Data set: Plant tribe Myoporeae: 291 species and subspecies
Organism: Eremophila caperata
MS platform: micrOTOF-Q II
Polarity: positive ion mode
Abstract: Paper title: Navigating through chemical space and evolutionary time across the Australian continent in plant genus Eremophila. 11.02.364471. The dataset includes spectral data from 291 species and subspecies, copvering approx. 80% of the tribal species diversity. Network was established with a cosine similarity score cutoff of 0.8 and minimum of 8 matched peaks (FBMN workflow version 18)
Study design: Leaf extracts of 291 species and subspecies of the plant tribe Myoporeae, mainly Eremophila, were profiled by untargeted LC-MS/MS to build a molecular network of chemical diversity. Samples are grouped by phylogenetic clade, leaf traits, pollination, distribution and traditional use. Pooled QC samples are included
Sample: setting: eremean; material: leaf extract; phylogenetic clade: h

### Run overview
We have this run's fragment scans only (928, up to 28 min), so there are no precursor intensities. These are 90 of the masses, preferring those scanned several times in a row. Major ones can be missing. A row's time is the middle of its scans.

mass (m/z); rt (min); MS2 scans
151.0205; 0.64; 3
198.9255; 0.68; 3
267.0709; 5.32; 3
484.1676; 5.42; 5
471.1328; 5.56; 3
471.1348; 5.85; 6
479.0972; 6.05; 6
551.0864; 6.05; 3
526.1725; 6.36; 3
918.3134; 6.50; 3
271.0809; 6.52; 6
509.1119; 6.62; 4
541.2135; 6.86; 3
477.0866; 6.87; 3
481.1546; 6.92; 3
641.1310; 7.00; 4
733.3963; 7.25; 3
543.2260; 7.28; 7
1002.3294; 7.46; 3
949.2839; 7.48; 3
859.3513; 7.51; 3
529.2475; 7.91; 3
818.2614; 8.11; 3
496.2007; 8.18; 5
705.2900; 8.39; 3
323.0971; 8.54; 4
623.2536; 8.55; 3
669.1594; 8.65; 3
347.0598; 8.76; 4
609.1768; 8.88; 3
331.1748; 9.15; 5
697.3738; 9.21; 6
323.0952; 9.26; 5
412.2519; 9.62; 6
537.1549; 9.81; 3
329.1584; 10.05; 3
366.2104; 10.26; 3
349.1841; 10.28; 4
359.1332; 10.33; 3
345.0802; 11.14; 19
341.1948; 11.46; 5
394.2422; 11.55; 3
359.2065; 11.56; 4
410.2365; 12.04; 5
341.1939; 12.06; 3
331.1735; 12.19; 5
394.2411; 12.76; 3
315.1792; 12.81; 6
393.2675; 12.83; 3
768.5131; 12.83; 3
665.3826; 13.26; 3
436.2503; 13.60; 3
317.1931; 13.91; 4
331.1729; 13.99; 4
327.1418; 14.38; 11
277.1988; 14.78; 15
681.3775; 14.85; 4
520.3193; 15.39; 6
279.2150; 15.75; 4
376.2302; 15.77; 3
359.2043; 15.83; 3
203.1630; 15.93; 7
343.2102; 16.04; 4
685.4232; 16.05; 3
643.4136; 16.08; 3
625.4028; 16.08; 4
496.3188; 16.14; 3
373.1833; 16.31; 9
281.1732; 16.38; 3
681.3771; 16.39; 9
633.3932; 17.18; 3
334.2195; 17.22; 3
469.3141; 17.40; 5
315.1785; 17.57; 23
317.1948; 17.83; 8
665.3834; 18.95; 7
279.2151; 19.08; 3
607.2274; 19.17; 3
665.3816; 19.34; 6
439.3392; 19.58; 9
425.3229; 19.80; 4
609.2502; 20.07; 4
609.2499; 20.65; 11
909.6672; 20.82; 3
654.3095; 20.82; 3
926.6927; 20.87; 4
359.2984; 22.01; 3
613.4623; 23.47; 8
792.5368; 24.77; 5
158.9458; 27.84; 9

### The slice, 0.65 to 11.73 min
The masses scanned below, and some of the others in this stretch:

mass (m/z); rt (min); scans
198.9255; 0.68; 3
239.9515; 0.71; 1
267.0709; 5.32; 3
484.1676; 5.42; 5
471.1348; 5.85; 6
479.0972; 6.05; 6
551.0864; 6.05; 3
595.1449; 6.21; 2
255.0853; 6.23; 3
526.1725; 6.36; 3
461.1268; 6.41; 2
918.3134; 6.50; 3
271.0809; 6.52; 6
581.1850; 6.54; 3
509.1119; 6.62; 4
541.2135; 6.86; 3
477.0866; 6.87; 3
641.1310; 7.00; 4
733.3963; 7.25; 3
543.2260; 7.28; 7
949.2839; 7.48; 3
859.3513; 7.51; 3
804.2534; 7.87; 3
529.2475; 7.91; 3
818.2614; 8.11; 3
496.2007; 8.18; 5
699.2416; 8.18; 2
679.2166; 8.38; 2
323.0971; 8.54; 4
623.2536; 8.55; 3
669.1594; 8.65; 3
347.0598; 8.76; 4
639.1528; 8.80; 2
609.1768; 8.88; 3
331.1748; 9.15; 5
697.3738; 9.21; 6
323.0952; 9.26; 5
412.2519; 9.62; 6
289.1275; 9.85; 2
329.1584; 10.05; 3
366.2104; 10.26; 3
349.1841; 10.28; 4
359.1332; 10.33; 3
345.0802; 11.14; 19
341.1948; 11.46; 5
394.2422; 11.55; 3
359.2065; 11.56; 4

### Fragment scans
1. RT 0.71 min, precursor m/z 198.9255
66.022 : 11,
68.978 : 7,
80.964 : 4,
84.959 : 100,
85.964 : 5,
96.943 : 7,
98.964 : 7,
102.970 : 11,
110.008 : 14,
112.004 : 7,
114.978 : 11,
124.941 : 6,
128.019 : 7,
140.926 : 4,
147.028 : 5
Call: Likely inorganic or metal-containing ion. A better scan would help confirm this.

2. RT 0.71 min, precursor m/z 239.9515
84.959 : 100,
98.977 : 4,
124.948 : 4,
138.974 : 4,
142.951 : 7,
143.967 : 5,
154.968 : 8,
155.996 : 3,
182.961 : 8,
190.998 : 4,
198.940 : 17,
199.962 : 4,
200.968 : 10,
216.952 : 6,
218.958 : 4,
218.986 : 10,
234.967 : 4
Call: Likely inorganic or metal-containing ion.

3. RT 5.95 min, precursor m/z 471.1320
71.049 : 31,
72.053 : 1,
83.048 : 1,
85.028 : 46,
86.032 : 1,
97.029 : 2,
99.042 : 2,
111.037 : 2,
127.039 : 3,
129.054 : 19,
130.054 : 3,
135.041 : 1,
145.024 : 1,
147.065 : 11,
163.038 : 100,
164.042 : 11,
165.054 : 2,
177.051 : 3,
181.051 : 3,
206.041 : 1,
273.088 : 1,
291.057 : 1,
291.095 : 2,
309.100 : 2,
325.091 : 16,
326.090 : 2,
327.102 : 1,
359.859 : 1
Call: Likely metal adduct ion.

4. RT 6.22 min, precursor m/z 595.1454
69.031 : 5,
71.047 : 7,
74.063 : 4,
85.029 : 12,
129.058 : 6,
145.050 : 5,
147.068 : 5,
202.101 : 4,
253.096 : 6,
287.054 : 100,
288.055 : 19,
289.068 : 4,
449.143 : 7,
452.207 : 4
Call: Tentatively Tiliroside, O=C(C=Cc1ccc(O)cc1)OCC1OC(Oc2c(-c3ccc(O)cc3)oc3cc(O)cc(O)c3c2=O)C(O)C(O)C1O or a related isomer (C30H26O13, [M+H]+).
Annotated peaks:
  85.029 C4H5O2+
  145.050 C6H9O4+
  287.054 C15H11O6+
Ranked candidates for C30H26O13 [M+H]+:
  Tiliroside, O=C(C=Cc1ccc(O)cc1)OCC1OC(Oc2c(-c3ccc(O)cc3)oc3cc(O)cc(O)c3c2=O)C(O)C(O)C1O 0.38
  other 0.62

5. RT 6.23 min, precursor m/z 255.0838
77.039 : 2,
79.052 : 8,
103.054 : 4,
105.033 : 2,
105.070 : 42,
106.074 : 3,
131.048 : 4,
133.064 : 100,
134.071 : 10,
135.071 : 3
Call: Best ion formula, uncertain: C12H15O6+.
Annotated peaks:
  79.052 C6H7+
  103.054 C8H7+
  105.070 C8H9+
  131.048 C9H7O+
  133.064 C9H9O+

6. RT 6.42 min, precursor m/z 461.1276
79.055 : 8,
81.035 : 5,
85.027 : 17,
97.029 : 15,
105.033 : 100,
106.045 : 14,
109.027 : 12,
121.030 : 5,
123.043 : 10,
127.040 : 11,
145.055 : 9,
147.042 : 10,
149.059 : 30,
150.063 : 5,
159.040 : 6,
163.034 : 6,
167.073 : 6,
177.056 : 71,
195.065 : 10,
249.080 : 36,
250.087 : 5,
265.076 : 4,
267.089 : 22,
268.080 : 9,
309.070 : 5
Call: Likely formula C19H24O13 ([M+H]+, ion C19H25O13+).
Annotated peaks:
  79.055 C6H7+
  81.035 C5H5O+
  85.027 C4H5O2+
  97.029 C5H5O2+
  105.033 C7H5O+
  109.027 C6H5O2+
  121.030 C7H5O2+
  123.043 C7H7O2+
  127.040 C6H7O3+
  149.059 C9H9O2+
  177.056 C10H9O3+
  195.065 C10H11O4+
  267.089 C13H15O6+

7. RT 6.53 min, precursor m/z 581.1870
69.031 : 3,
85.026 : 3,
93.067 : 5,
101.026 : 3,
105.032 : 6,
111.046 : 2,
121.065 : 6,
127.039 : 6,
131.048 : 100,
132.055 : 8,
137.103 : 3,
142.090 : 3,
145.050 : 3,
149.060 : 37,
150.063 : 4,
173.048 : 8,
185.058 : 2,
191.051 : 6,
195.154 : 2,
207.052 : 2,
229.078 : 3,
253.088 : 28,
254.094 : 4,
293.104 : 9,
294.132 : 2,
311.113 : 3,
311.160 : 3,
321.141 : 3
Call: Best ion formula, uncertain: C27H33O14+.
Annotated peaks:
  105.032 C7H5O+
  121.065 C8H9O+
  127.039 C6H7O3+
  131.048 C9H7O+
  149.060 C9H9O2+
  253.088 C16H13O3+
  293.104 C15H17O6+

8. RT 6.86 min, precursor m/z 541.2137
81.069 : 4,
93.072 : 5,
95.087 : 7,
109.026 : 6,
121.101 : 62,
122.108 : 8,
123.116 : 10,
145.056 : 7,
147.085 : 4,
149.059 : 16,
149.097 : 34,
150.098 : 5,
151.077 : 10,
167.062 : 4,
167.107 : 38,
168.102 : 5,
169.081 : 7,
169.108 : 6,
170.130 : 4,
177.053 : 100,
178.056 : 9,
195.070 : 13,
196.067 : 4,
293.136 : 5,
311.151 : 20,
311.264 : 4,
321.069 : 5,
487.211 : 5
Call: Best ion formula, uncertain: C22H37O15+. Another ion of the same compound would help confirm this.
Annotated peaks:
  81.069 C6H9+
  121.101 C9H13+
  123.116 C9H15+
  149.059 C9H9O2+
  149.097 C10H13O+
  151.077 C9H11O2+
  167.107 C10H15O2+
  177.053 C10H9O3+
  293.136 C16H21O5+
  311.151 C16H23O6+
  321.069 C8H17O13+

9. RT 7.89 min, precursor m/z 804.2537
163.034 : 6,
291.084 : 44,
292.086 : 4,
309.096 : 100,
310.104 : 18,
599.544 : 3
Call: Best ion formula, uncertain: C34H46NO21+. A better scan would help confirm this.
Annotated peaks:
  309.096 C15H17O7+

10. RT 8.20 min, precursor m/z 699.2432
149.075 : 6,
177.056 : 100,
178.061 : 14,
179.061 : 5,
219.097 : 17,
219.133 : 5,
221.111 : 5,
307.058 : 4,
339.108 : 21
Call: Best ion formula, uncertain: C32H43O17+.
Annotated peaks:
  177.056 C10H9O3+
  339.108 C16H19O8+

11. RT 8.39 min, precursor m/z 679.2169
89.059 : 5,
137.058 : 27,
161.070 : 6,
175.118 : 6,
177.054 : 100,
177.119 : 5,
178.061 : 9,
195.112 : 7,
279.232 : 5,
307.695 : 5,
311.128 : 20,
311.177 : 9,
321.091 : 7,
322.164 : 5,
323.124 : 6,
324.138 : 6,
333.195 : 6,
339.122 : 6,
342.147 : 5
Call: Best ion formula, uncertain: C32H39O16+. A better scan would help confirm this.
Annotated peaks:
  89.059 C4H9O2+
  137.058 C8H9O2+
  177.054 C10H9O3+
  279.232 C18H31O2+
  311.128 C19H19O4+
  311.177 C24H23+
  321.091 C23H13O2+
  323.124 C20H19O4+
  339.122 C20H19O5+

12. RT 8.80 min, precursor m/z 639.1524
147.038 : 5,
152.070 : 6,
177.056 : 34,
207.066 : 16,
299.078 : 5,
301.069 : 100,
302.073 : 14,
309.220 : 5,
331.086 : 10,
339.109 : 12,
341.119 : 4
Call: Best ion formula, uncertain: C28H31O17+. A better scan would help confirm this.
Annotated peaks:
  177.056 C10H9O3+
  207.066 C11H11O4+
  299.078 C13H15O8+
  301.069 C16H13O6+
  331.086 C10H19O12+
  339.109 C16H19O8+
Ranked candidates for C28H30O17 [M+H]+:
  COc1cc(-c2cc(=O)c3c(O)cc(OC4OC(CO)C(O)C(O)C4OC4OC(C(=O)O)C(O)C(O)C4O)cc3o2)ccc1O 0.13
  other 0.87

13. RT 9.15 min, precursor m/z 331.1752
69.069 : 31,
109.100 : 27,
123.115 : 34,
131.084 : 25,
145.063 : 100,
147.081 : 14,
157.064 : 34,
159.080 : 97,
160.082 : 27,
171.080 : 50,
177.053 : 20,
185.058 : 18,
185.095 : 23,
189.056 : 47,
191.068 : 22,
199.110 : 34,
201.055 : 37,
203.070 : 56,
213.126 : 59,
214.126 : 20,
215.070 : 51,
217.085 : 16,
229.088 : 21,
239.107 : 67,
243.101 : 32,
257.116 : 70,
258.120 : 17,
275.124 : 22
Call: Likely calcium adduct ion: CaC15H31O5+.

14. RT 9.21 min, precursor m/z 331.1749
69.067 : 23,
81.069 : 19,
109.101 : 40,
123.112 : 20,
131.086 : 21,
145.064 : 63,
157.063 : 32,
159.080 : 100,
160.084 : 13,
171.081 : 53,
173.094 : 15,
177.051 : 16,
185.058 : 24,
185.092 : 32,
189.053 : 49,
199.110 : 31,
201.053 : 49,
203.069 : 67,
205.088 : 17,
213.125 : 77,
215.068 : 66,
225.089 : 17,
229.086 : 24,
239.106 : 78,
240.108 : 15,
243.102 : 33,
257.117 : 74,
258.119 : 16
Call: Likely calcium adduct ion: CaC15H31O5+.

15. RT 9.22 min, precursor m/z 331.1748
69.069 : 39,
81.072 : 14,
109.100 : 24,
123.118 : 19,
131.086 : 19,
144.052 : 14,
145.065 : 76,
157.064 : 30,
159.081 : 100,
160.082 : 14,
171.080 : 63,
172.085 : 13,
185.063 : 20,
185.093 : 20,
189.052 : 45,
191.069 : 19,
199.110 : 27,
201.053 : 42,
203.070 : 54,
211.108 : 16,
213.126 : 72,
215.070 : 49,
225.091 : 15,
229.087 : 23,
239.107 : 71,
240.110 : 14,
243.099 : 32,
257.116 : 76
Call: Likely calcium adduct ion: CaC15H31O5+.

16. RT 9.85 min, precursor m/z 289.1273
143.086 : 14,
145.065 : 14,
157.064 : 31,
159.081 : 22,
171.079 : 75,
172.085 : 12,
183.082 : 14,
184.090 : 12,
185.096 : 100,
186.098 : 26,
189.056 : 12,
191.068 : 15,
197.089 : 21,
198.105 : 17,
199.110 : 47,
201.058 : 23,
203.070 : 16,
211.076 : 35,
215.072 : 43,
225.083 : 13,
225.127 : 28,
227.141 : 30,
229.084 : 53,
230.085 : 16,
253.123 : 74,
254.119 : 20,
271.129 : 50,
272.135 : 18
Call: Likely calcium adduct ion: CaC10H26O5Na+.

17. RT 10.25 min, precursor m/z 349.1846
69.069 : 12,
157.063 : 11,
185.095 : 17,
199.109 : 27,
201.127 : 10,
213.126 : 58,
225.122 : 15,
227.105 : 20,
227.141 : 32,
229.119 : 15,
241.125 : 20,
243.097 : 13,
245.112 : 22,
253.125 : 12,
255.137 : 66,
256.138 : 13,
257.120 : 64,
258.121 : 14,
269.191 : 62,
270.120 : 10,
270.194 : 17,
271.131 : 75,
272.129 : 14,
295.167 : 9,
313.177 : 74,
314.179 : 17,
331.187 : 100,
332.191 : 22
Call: Likely calcium adduct ion: CaC16H32NO3Na+.

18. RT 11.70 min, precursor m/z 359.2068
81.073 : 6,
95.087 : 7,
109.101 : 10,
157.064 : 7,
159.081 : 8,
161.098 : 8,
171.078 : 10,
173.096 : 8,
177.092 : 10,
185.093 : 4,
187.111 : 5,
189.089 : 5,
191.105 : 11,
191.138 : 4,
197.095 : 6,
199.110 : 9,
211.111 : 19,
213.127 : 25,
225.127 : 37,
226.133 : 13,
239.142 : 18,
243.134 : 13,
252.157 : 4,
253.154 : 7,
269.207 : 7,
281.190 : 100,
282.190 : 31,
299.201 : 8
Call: Best ion formula, uncertain: C18H31O7+. This spectrum alone may not be enough to confirm it. Some main peaks are unassigned, so the spectrum may be mixed.

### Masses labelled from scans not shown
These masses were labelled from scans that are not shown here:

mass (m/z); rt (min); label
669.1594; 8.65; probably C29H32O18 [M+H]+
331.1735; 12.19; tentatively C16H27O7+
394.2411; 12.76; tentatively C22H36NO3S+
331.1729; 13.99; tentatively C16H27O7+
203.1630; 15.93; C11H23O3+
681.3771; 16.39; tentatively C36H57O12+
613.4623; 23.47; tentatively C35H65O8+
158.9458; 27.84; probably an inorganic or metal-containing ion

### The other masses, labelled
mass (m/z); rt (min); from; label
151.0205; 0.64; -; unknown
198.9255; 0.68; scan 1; probably an inorganic or metal-containing ion
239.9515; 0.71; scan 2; probably an inorganic or metal-containing ion
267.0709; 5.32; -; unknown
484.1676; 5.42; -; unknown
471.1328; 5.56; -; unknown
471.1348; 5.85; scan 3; probably a metal adduct ion
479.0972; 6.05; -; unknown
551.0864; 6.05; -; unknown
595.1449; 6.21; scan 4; tentatively Tiliroside or an isomer, C30H26O13 [M+H]+
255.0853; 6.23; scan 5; tentatively C12H15O6+
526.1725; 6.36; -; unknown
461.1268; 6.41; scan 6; probably C19H24O13 [M+H]+
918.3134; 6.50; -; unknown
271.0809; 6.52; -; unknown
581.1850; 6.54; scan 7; tentatively C27H33O14+
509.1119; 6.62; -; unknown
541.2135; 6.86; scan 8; tentatively C22H37O15+
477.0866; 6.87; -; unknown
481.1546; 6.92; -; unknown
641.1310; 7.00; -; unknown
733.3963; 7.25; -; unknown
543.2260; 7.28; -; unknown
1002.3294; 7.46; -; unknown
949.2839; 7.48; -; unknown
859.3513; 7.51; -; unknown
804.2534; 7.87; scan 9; tentatively C34H46NO21+
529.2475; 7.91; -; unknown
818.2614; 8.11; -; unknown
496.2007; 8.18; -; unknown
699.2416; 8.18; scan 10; tentatively C32H43O17+
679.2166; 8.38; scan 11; tentatively C32H39O16+
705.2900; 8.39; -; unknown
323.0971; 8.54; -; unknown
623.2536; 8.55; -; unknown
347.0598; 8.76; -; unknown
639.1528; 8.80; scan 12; tentatively C28H31O17+
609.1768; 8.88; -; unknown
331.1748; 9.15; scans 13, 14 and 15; probably a calcium adduct ion
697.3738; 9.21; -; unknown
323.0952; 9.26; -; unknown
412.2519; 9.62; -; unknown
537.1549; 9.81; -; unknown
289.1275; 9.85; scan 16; probably a calcium adduct ion
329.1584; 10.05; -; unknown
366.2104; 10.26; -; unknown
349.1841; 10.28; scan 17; probably a calcium adduct ion
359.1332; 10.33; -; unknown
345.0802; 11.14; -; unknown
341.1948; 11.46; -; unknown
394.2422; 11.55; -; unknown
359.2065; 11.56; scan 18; tentatively C18H31O7+ (the spectrum may be mixed)
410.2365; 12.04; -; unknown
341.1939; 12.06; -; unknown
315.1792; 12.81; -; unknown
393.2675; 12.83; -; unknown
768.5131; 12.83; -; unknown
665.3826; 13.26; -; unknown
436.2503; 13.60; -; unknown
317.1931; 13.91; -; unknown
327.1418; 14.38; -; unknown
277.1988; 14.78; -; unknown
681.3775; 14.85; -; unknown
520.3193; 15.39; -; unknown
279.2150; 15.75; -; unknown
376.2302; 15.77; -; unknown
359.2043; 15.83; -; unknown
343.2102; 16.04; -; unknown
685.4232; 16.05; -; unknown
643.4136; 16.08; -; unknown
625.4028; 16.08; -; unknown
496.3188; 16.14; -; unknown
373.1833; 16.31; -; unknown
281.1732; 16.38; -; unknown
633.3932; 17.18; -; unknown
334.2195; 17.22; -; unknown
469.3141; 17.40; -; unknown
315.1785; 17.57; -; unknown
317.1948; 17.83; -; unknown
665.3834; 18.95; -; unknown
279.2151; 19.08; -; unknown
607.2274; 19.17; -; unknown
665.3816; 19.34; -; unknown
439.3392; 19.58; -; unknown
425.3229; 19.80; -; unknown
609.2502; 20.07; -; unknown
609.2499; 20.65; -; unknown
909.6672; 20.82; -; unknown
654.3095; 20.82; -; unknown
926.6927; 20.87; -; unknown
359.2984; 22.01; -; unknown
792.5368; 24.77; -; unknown